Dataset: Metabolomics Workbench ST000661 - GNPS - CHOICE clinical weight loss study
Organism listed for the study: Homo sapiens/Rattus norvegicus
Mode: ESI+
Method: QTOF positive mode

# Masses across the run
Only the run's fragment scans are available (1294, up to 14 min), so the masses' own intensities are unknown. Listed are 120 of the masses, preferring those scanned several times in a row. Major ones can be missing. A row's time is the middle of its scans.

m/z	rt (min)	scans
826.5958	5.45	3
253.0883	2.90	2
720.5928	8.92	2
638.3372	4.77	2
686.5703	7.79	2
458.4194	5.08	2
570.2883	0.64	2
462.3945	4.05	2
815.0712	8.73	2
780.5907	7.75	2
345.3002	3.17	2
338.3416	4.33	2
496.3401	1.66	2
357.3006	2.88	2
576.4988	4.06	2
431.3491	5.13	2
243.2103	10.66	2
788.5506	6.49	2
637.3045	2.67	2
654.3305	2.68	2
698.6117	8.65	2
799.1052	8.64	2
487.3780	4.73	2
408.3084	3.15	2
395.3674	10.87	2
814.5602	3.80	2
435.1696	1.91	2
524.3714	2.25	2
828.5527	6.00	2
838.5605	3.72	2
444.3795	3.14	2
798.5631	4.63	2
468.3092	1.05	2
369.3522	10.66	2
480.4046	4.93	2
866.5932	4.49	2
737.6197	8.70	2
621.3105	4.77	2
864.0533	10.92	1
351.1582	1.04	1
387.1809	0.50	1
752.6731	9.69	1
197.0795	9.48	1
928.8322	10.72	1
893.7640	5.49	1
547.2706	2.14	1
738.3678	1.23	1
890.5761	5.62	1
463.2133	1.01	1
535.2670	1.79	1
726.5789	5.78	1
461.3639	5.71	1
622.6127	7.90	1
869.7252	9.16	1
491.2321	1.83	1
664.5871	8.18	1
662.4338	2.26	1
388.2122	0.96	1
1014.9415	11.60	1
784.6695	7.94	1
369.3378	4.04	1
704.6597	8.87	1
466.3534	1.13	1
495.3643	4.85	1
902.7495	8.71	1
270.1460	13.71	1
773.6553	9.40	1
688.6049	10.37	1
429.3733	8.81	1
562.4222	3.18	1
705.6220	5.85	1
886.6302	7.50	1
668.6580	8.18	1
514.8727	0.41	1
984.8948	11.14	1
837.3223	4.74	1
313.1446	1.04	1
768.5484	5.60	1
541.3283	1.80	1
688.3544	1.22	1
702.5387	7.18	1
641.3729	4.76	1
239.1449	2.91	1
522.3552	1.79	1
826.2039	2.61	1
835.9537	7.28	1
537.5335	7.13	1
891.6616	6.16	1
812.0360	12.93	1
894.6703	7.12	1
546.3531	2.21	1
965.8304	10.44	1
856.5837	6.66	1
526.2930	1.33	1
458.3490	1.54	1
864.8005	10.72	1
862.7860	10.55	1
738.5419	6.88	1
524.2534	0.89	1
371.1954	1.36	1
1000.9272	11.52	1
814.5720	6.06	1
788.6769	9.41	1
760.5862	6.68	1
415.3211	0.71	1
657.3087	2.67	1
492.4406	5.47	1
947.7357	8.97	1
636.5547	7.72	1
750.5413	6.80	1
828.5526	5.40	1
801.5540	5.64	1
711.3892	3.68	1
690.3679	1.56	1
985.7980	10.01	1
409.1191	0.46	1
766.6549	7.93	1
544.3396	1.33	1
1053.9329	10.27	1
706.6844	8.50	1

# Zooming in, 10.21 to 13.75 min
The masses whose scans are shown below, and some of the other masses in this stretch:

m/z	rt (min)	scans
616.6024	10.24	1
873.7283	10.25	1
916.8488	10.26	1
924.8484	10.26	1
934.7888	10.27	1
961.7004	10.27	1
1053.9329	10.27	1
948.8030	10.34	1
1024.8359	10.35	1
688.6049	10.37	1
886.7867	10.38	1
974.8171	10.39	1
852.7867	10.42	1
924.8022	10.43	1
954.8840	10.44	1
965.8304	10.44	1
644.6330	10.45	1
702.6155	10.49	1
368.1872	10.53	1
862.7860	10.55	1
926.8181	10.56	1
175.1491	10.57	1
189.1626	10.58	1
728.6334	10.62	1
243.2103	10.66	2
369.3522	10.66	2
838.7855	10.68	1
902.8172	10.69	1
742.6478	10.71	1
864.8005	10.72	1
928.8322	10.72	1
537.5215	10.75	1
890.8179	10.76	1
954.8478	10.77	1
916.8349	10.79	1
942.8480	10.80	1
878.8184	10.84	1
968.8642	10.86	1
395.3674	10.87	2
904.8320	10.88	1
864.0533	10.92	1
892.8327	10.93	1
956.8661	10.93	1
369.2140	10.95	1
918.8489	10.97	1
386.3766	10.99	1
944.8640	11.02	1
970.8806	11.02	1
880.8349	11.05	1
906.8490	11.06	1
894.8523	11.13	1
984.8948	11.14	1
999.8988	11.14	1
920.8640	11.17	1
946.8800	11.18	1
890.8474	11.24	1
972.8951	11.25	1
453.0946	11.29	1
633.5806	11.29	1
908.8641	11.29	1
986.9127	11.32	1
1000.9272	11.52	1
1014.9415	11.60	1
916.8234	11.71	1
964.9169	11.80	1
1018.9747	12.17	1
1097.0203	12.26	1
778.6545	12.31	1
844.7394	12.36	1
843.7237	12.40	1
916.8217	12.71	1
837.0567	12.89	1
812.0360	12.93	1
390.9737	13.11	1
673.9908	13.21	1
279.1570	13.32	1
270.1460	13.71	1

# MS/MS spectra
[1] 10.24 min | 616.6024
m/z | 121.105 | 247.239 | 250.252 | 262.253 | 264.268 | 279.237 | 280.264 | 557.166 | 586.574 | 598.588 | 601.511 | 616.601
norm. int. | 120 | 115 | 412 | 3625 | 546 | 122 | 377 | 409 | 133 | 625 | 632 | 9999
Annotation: Candidate ion formulas, none certain: C41H78NO2+, score 0.94. If C41H78NO2+: assigned ions: 280.264 C18H34NO+, 264.268 C18H34N+, 262.253 C18H32N+, 250.252 C17H32N+.

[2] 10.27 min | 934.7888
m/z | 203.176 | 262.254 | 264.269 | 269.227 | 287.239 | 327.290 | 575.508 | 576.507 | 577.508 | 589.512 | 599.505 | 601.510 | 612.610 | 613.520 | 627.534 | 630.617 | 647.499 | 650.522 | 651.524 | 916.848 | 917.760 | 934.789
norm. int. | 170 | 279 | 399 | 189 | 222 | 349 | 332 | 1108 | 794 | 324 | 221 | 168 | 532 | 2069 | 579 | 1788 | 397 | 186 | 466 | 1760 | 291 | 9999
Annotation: Best ion formula, uncertain: C60H104NO6+.
Fragment ions: 262.254: C18H32N+ | 264.269: C18H34N+ | 269.227: C20H29+ | 327.290: C20H39O3+ | 575.508: C40H65NO+• | 577.508: C36H67NO4+• | 599.505: C39H67O4+ | 612.610: C42H78NO+ | 613.520: C40H69O4+ | 627.534: C41H71O4+ | 630.617: C42H80NO2+ | 651.524: C42H69NO4+• | 917.760: C60H101O6+ (NH3 lost) | 934.789: C60H104NO6+ precursor

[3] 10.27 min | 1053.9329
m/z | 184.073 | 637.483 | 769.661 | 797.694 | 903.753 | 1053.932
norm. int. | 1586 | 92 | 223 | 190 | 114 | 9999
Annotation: Likely formula C63H125N2O7P ([M+H]+, ion C63H126N2O7P+).
Chance of each structure for C63H125N2O7P [M+H]+: CCCCCCCCCCCCCC=CC(OC(=O)CCCCCCCCCCCCCCC)C(COP(=O)([O-])OCC[N+](C)(C)C)NC(=O)CCCCCCCCCCCCCCCCCCCCCCC (10%) | CCCCCCCCCCCC=CC(OC(=O)CCCCCCCCCCCCCCC)C(COP(=O)([O-])OCC[N+](C)(C)C)NC(=O)CCCCCCCCCCCCCCCCCCCCCCCCC (4%) | other (86%)
Fragment ions: 184.073: C5H15NO4P+ | 769.661: C45H90N2O5P+ | 1053.932: C63H126N2O7P+ precursor

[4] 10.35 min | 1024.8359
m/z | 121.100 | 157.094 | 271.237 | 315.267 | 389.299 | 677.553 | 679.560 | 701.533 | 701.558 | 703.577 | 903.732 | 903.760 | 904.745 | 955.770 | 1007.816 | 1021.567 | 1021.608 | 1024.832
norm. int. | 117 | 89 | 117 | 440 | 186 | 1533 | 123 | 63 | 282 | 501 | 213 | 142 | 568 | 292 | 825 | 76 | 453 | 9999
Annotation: Best ion formula, uncertain: C67H110NO6+.
Fragment ions: 121.100: C9H13+ | 315.267: C22H35O+ | 677.553: C45H73O4+ | 701.558: C43H75NO6+• | 703.577: C43H77NO6+• | 903.732: C58H97NO6+• | 903.760: C63H99O3+ (C4H11NO3 lost) | 904.745: C66H96O+• | 1024.832: C67H110NO6+ precursor

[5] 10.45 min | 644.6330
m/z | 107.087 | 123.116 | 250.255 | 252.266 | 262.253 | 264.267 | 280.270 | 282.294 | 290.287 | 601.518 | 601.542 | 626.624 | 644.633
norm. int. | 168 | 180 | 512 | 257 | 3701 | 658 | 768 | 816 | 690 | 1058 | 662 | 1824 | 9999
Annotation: Candidate ion formulas, none certain: C43H82NO2+, score 0.87. If C43H82NO2+: assigned ions: 626.624 C43H80NO+, 262.253 C18H32N+. Losses from the precursor: H2O to 626.624.

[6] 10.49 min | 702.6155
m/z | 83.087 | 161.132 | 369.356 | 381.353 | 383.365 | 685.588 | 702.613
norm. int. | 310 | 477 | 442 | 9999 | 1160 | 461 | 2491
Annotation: [M+NH4]+ of C48H76O2; probably SE 28:2/20:4, CCC=CCC=CCC=CCC=CCCCCCCC(=O)OC1CCC2(C)C(=CCC3C2CCC2(C)C(C(C)C=CC(C)C(C)C)CCC32)C1 or a near isomer. Class: Steroids and steroid derivatives.
Fragment ions: 161.132: C12H17+ | 381.353: C28H45+ | 702.613: C48H80NO2+ precursor

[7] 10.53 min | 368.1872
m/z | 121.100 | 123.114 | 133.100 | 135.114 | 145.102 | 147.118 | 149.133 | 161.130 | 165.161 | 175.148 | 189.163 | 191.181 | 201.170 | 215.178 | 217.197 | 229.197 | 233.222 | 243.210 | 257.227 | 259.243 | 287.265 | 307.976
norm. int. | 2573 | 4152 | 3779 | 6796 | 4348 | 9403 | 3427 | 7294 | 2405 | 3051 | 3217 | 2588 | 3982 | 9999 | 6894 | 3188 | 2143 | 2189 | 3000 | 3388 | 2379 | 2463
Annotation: Best ion formula, uncertain: C22H26NO4+. This scan alone may not settle the call.

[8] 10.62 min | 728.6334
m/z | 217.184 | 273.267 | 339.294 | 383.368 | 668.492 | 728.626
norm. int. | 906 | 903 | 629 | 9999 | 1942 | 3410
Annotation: Candidate ion formulas, none certain: C50H82NO2+, score 0.39.

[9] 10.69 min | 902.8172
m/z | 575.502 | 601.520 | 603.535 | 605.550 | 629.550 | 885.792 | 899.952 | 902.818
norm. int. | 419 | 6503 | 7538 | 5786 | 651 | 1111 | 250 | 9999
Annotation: Level 3: TG 54:3 | C57H104O6 | [M+NH4]+.
Fragment ions: 575.502: C37H67O4+ | 601.520: C39H69O4+ | 603.535: C39H71O4+ | 605.550: C39H73O4+ | 629.550: C41H73O4+ | 885.792: C57H105O6+ (NH3 lost) | 902.818: C57H108NO6+ precursor

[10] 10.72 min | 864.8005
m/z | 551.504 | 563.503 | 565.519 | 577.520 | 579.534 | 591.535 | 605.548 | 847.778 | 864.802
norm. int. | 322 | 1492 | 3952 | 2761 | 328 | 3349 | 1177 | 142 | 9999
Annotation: triacylglycerol; TG 51:1; C54H102O6; [M+NH4]+. Sum composition; the individual chains are not resolved.
Fragment ions: 551.504: C35H67O4+ | 563.503: C36H67O4+ | 565.519: C36H69O4+ | 577.520: C37H69O4+ | 579.534: C37H71O4+ | 591.535: C38H71O4+ | 605.548: C39H73O4+ | 864.802: C54H106NO6+ precursor

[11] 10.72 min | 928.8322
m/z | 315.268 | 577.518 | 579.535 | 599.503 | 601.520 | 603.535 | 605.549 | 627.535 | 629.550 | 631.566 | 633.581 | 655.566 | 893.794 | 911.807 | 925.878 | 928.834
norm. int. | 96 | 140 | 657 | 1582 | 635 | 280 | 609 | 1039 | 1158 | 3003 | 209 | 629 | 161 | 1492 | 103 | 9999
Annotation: Lipid: TG 56:4 (C59H106O6, [M+NH4]+).
Fragment ions: 577.518: C37H69O4+ | 579.535: C37H71O4+ | 599.503: C39H67O4+ | 601.520: C39H69O4+ | 603.535: C39H71O4+ | 605.549: C39H73O4+ | 627.535: C41H71O4+ | 629.550: C41H73O4+ | 631.566: C41H75O4+ | 633.581: C41H77O4+ | 655.566: C43H75O4+ | 893.794: C59H105O5+ (H2O + NH3 lost) | 911.807: C59H107O6+ (NH3 lost) | 928.834: C59H110NO6+ precursor

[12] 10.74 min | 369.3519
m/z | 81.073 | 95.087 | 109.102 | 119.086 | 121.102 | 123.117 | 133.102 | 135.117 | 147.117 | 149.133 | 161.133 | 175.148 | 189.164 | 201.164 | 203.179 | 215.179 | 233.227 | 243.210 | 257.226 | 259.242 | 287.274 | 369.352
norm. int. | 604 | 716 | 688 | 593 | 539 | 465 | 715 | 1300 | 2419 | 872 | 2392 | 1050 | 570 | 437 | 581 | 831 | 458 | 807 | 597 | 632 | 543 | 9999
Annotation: Composition C27H45+; not identified further.
Fragment ions: 109.102: C8H13+ | 119.086: C9H11+ | 121.102: C9H13+ | 123.117: C9H15+ | 133.102: C10H13+ | 135.117: C10H15+ | 147.117: C11H15+ | 149.133: C11H17+ | 161.133: C12H17+ | 175.148: C13H19+ (C14H26 lost) | 189.164: C14H21+ (C13H24 lost) | 201.164: C15H21+ (C12H24 lost) | 203.179: C15H23+ (C12H22 lost) | 215.179: C16H23+ (C11H22 lost) | 233.227: C17H29+ (C10H16 lost) | 243.210: C18H27+ (C9H18 lost) | 257.226: C19H29+ (C8H16 lost) | 259.242: C19H31+ (C8H14 lost) | 287.274: C21H35+ (C6H10 lost) | 369.352: C27H45+ precursor

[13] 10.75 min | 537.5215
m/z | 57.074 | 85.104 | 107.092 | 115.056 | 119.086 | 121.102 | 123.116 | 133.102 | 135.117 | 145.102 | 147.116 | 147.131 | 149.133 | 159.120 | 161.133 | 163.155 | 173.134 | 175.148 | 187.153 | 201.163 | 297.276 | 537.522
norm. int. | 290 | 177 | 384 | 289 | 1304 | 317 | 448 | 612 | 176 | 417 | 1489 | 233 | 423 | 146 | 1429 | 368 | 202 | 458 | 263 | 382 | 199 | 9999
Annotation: Candidate ion formulas, none certain: C35H69O3+, score 0.24. Small ions: 163.155 C6H19N4O+, 161.133 C12H17+, 149.133 C11H17+, 147.116 C11H15+, 145.102 C11H13+, 135.117 C10H15+, 133.102 C10H13+, 123.116 C9H15+, 119.086 C9H11+.

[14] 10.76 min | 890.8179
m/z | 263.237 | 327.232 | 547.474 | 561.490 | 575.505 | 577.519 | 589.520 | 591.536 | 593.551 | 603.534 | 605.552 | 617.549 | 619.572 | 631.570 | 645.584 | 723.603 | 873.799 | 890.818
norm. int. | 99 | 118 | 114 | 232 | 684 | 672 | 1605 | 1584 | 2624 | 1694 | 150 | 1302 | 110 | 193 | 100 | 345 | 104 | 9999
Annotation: Level 3: TG 53:2 | C56H104O6 | [M+NH4]+.
Fragment ions: 327.232: C22H31O2+ | 547.474: C35H63O4+ | 561.490: C36H65O4+ | 575.505: C37H67O4+ | 577.519: C37H69O4+ | 589.520: C38H69O4+ | 591.536: C38H71O4+ | 593.551: C38H73O4+ | 603.534: C39H71O4+ | 605.552: C39H73O4+ | 617.549: C40H73O4+ | 631.570: C41H75O4+ | 890.818: C56H108NO6+ precursor

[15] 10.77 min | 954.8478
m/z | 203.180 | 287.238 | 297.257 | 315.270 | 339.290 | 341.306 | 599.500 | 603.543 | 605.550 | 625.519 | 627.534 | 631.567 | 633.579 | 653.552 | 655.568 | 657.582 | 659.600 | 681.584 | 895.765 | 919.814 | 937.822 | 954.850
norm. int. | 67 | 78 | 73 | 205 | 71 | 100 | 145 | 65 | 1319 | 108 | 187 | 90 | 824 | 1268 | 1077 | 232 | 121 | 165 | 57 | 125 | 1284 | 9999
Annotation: [M+NH4]+ of TG 58:5, C61H108O6 (rule-based lipid annotation).
Fragment ions: 203.180: C15H23+ | 287.238: C20H31O+ | 297.257: C22H33+ | 315.270: C22H35O+ | 339.290: C21H39O3+ | 341.306: C21H41O3+ | 605.550: C39H73O4+ | 625.519: C41H69O4+ | 627.534: C41H71O4+ | 631.567: C41H75O4+ | 633.579: C41H77O4+ | 653.552: C43H73O4+ | 655.568: C43H75O4+ | 657.582: C43H77O4+ | 659.600: C43H79O4+ | 681.584: C45H77O4+ | 919.814: C61H107O5+ (H2O + NH3 lost) | 937.822: C61H109O6+ (NH3 lost) | 954.850: C61H112NO6+ precursor

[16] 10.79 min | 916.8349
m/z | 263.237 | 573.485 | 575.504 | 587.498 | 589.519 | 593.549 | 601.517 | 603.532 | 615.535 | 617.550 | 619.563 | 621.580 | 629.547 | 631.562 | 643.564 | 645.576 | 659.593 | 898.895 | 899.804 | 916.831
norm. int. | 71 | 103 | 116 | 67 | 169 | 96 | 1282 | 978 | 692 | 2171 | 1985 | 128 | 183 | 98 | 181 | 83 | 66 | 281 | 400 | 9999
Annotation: triacylglycerol; TG 55:3; C58H106O6; [M+NH4]+. Sum composition; the individual chains are not resolved.
Fragment ions: 575.504: C37H67O4+ | 589.519: C38H69O4+ | 593.549: C38H73O4+ | 601.517: C39H69O4+ | 603.532: C39H71O4+ | 615.535: C40H71O4+ | 617.550: C40H73O4+ | 619.563: C40H75O4+ | 621.580: C40H77O4+ | 643.564: C42H75O4+ | 899.804: C58H107O6+ (NH3 lost) | 916.831: C58H110NO6+ precursor

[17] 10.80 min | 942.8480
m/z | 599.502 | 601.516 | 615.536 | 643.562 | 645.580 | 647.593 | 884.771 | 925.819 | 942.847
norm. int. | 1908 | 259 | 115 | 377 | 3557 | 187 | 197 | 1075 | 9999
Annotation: [M+NH4]+ of TG 57:4, C60H108O6 (rule-based lipid annotation).
Fragment ions: 599.502: C39H67O4+ | 601.516: C39H69O4+ | 645.580: C42H77O4+ | 884.771: C56H102NO6+ (C4H10 lost) | 925.819: C60H109O6+ (NH3 lost) | 942.847: C60H112NO6+ precursor

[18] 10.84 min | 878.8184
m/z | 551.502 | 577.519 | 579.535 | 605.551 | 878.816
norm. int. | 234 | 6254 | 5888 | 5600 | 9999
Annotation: [M+NH4]+ of TG 52:1, C55H104O6 (rule-based lipid annotation). Only the total of carbons and double bonds is known.
Fragment ions: 577.519: C37H69O4+ | 579.535: C37H71O4+ | 605.551: C39H73O4+ | 878.816: C55H108NO6+ precursor

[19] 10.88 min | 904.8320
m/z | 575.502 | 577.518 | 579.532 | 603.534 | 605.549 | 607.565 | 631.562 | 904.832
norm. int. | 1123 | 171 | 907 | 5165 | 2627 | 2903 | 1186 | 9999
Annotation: [M+NH4]+ of TG 54:2, C57H106O6 (rule-based lipid annotation).
Fragment ions: 575.502: C37H67O4+ | 579.532: C37H71O4+ | 603.534: C39H71O4+ | 605.549: C39H73O4+ | 607.565: C39H75O4+ | 904.832: C57H110NO6+ precursor

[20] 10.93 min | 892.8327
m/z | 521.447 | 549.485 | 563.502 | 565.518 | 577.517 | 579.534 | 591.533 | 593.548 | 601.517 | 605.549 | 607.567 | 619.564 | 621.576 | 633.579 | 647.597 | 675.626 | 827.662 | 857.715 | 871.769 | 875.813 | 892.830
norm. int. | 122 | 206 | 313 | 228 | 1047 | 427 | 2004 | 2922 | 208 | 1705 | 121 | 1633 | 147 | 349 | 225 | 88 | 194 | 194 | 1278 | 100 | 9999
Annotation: Lipid: TG 53:1 (C56H106O6, [M+NH4]+). Only the total of carbons and double bonds is known.
Fragment ions: 563.502: C36H67O4+ | 565.518: C36H69O4+ | 577.517: C37H69O4+ | 579.534: C37H71O4+ | 591.533: C38H71O4+ | 593.548: C38H73O4+ | 605.549: C39H73O4+ | 607.567: C39H75O4+ | 619.564: C40H75O4+ | 633.579: C41H77O4+ | 647.597: C42H79O4+ | 892.830: C56H110NO6+ precursor

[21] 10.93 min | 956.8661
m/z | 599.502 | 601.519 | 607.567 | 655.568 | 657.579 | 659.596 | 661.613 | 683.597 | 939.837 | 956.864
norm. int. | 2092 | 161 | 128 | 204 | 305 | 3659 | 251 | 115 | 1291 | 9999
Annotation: Lipid: TG 58:4 (C61H110O6, [M+NH4]+). Only the total of carbons and double bonds is known.
Fragment ions: 599.502: C39H67O4+ | 601.519: C39H69O4+ | 655.568: C43H75O4+ | 657.579: C43H77O4+ | 659.596: C43H79O4+ | 661.613: C43H81O4+ | 939.837: C61H111O6+ (NH3 lost) | 956.864: C61H114NO6+ precursor

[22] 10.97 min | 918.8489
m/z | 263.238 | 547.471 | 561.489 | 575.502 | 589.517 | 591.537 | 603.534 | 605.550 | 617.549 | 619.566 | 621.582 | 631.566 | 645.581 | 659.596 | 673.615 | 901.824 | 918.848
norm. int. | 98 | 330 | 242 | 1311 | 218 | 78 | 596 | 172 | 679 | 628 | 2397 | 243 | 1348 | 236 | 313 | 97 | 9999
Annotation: [M+NH4]+ of TG 55:2, C58H108O6 (rule-based lipid annotation). Sum composition; the individual chains are not resolved.
Fragment ions: 263.238: C18H31O+ | 547.471: C35H63O4+ | 561.489: C36H65O4+ | 575.502: C37H67O4+ | 589.517: C38H69O4+ | 603.534: C39H71O4+ | 605.550: C39H73O4+ | 617.549: C40H73O4+ | 619.566: C40H75O4+ | 621.582: C40H77O4+ | 631.566: C41H75O4+ | 645.581: C42H77O4+ | 659.596: C43H79O4+ | 673.615: C44H81O4+ | 901.824: C58H109O6+ (NH3 lost) | 918.848: C58H112NO6+ precursor

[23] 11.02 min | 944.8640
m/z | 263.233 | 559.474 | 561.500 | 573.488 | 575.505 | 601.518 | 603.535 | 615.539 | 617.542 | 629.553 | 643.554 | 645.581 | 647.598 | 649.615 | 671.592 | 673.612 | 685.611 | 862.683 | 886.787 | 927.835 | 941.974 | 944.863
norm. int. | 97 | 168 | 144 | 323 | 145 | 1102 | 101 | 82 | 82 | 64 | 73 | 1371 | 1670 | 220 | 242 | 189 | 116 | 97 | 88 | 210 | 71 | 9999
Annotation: [M+NH4]+ of TG 57:3, C60H110O6 (rule-based lipid annotation). Sum composition; the individual chains are not resolved.
Fragment ions: 559.474: C36H63O4+ | 573.488: C37H65O4+ | 575.505: C37H67O4+ | 601.518: C39H69O4+ | 603.535: C39H71O4+ | 645.581: C42H77O4+ | 647.598: C42H79O4+ | 649.615: C42H81O4+ | 673.612: C44H81O4+ | 685.611: C45H81O4+ | 886.787: C56H104NO6+ (C4H10 lost) | 927.835: C60H111O6+ (NH3 lost) | 944.863: C60H114NO6+ precursor

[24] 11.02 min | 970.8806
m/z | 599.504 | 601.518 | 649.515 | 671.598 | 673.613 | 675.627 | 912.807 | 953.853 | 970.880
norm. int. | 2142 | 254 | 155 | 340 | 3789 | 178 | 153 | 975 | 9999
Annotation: triacylglycerol; TG 59:4; C62H112O6; [M+NH4]+. Only the total of carbons and double bonds is known.
Fragment ions: 599.504: C39H67O4+ | 601.518: C39H69O4+ | 671.598: C44H79O4+ | 673.613: C44H81O4+ | 675.627: C44H83O4+ | 912.807: C58H106NO6+ (C4H10 lost) | 953.853: C62H113O6+ (NH3 lost) | 970.880: C62H116NO6+ precursor

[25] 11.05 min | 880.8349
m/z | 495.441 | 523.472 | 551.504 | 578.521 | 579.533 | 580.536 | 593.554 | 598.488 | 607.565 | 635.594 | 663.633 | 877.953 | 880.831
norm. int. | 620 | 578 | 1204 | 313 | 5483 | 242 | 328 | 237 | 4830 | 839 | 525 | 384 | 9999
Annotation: Level 3: TG 52:0 | C55H106O6 | [M+NH4]+. Sum composition; the individual chains are not resolved.
Fragment ions: 495.441: C31H59O4+ | 523.472: C33H63O4+ | 551.504: C35H67O4+ | 579.533: C37H71O4+ | 593.554: C38H73O4+ | 607.565: C39H75O4+ | 663.633: C43H83O4+ | 880.831: C55H110NO6+ precursor

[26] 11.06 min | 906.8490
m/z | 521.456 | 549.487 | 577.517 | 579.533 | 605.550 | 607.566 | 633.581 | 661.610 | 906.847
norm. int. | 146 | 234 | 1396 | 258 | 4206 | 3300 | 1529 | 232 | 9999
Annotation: [M+NH4]+ of TG 54:1, C57H108O6 (rule-based lipid annotation).
Fragment ions: 549.487: C35H65O4+ | 577.517: C37H69O4+ | 579.533: C37H71O4+ | 605.550: C39H73O4+ | 607.566: C39H75O4+ | 633.581: C41H77O4+ | 661.610: C43H81O4+ | 906.847: C57H112NO6+ precursor

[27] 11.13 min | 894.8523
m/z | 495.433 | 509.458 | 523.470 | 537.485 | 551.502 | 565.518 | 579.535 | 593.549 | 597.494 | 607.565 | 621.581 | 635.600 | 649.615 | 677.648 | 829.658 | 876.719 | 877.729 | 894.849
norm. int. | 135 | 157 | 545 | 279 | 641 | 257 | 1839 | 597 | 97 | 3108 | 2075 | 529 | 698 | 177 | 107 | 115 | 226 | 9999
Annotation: Level 3: TG 53:0 | C56H108O6 | [M+NH4]+. Sum composition; the individual chains are not resolved.
Fragment ions: 509.458: C32H61O4+ | 523.470: C33H63O4+ | 537.485: C34H65O4+ | 551.502: C35H67O4+ | 565.518: C36H69O4+ | 579.535: C37H71O4+ | 593.549: C38H73O4+ | 607.565: C39H75O4+ | 621.581: C40H77O4+ | 635.600: C41H79O4+ | 649.615: C42H81O4+ | 677.648: C44H85O4+ | 894.849: C56H112NO6+ precursor

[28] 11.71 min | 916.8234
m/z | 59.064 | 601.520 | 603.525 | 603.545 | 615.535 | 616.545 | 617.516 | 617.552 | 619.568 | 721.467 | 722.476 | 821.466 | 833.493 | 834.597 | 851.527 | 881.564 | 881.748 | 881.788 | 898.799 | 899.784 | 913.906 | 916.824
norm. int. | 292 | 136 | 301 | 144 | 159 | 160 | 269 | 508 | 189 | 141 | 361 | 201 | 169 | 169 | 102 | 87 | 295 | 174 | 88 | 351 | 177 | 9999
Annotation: Best ion formula, uncertain: C58H108NO6+. The selected precursor is its M+2 isotope peak.

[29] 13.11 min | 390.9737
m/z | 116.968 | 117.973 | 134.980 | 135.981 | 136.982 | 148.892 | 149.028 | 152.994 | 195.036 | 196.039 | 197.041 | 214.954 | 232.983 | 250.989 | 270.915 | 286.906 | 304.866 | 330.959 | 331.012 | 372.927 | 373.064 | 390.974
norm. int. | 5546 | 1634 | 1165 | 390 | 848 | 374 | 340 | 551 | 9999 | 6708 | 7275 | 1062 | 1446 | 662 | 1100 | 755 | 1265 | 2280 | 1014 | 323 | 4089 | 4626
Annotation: Likely inorganic or metal-containing ion.

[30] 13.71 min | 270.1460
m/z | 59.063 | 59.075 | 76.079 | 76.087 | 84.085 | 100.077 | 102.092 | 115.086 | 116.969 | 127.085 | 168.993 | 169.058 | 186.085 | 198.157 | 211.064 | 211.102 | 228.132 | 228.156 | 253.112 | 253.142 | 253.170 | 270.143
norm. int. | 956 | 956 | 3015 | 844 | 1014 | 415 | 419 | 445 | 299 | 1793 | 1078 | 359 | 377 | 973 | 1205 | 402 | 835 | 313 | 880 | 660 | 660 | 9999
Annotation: Small ions: 115.086 C5H11N2O+, 76.087 C2H10N3+.

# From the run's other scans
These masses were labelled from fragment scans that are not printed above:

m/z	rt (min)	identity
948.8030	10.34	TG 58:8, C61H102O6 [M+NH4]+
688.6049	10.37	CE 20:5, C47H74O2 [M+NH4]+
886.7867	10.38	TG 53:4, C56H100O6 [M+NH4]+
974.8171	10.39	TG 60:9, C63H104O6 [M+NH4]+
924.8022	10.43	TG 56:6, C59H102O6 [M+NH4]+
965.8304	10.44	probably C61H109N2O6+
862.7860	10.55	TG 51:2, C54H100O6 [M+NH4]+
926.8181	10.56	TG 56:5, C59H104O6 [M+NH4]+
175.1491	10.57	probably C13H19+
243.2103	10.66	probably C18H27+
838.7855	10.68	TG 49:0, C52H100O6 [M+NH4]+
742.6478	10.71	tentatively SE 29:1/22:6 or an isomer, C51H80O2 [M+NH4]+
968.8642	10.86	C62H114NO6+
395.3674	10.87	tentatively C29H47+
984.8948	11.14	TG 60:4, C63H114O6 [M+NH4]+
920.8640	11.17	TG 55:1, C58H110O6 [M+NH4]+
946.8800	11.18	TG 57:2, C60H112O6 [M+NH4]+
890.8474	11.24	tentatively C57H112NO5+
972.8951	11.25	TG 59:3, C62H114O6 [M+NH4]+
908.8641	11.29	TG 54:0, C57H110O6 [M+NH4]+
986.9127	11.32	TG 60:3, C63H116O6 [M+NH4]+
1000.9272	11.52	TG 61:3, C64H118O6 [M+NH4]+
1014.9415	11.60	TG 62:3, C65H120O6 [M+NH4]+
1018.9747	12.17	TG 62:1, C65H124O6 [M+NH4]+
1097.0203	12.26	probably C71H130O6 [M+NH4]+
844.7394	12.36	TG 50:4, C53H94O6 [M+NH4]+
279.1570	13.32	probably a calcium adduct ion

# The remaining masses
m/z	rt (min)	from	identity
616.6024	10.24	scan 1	unassigned
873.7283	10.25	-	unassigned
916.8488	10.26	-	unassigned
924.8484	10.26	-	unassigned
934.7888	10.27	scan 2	tentatively C60H104NO6+
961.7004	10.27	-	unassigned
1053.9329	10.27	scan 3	probably C63H125N2O7P [M+H]+
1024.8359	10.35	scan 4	tentatively C67H110NO6+
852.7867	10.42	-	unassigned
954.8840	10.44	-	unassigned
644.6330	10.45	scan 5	unassigned
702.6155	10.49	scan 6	likely SE 28:2/20:4 or an isomer, C48H76O2 [M+NH4]+
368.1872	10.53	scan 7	tentatively C22H26NO4+
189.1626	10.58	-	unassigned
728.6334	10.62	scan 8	unassigned
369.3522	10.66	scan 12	C27H45+
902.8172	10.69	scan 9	TG 54:3, C57H104O6 [M+NH4]+
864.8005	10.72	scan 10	TG 51:1, C54H102O6 [M+NH4]+
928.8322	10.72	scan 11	TG 56:4, C59H106O6 [M+NH4]+
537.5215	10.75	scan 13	unassigned
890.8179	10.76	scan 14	TG 53:2, C56H104O6 [M+NH4]+
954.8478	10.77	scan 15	TG 58:5, C61H108O6 [M+NH4]+
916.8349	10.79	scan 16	TG 55:3, C58H106O6 [M+NH4]+
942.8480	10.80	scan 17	TG 57:4, C60H108O6 [M+NH4]+
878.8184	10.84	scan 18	TG 52:1, C55H104O6 [M+NH4]+
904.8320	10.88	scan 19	TG 54:2, C57H106O6 [M+NH4]+
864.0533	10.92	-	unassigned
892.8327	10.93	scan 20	TG 53:1, C56H106O6 [M+NH4]+
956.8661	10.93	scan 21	TG 58:4, C61H110O6 [M+NH4]+
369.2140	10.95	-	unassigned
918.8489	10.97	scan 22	TG 55:2, C58H108O6 [M+NH4]+
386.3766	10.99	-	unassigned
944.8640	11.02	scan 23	TG 57:3, C60H110O6 [M+NH4]+
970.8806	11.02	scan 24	TG 59:4, C62H112O6 [M+NH4]+
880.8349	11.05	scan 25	TG 52:0, C55H106O6 [M+NH4]+
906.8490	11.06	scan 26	TG 54:1, C57H108O6 [M+NH4]+
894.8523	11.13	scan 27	TG 53:0, C56H108O6 [M+NH4]+
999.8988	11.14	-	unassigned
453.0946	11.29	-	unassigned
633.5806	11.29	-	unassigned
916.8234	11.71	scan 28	perhaps an isotope peak of C58H108NO6+
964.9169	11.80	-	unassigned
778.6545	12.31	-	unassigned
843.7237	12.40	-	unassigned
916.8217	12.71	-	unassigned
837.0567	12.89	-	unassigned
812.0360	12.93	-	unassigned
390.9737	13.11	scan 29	probably an inorganic or metal-containing ion
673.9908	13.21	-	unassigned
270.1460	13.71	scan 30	unassigned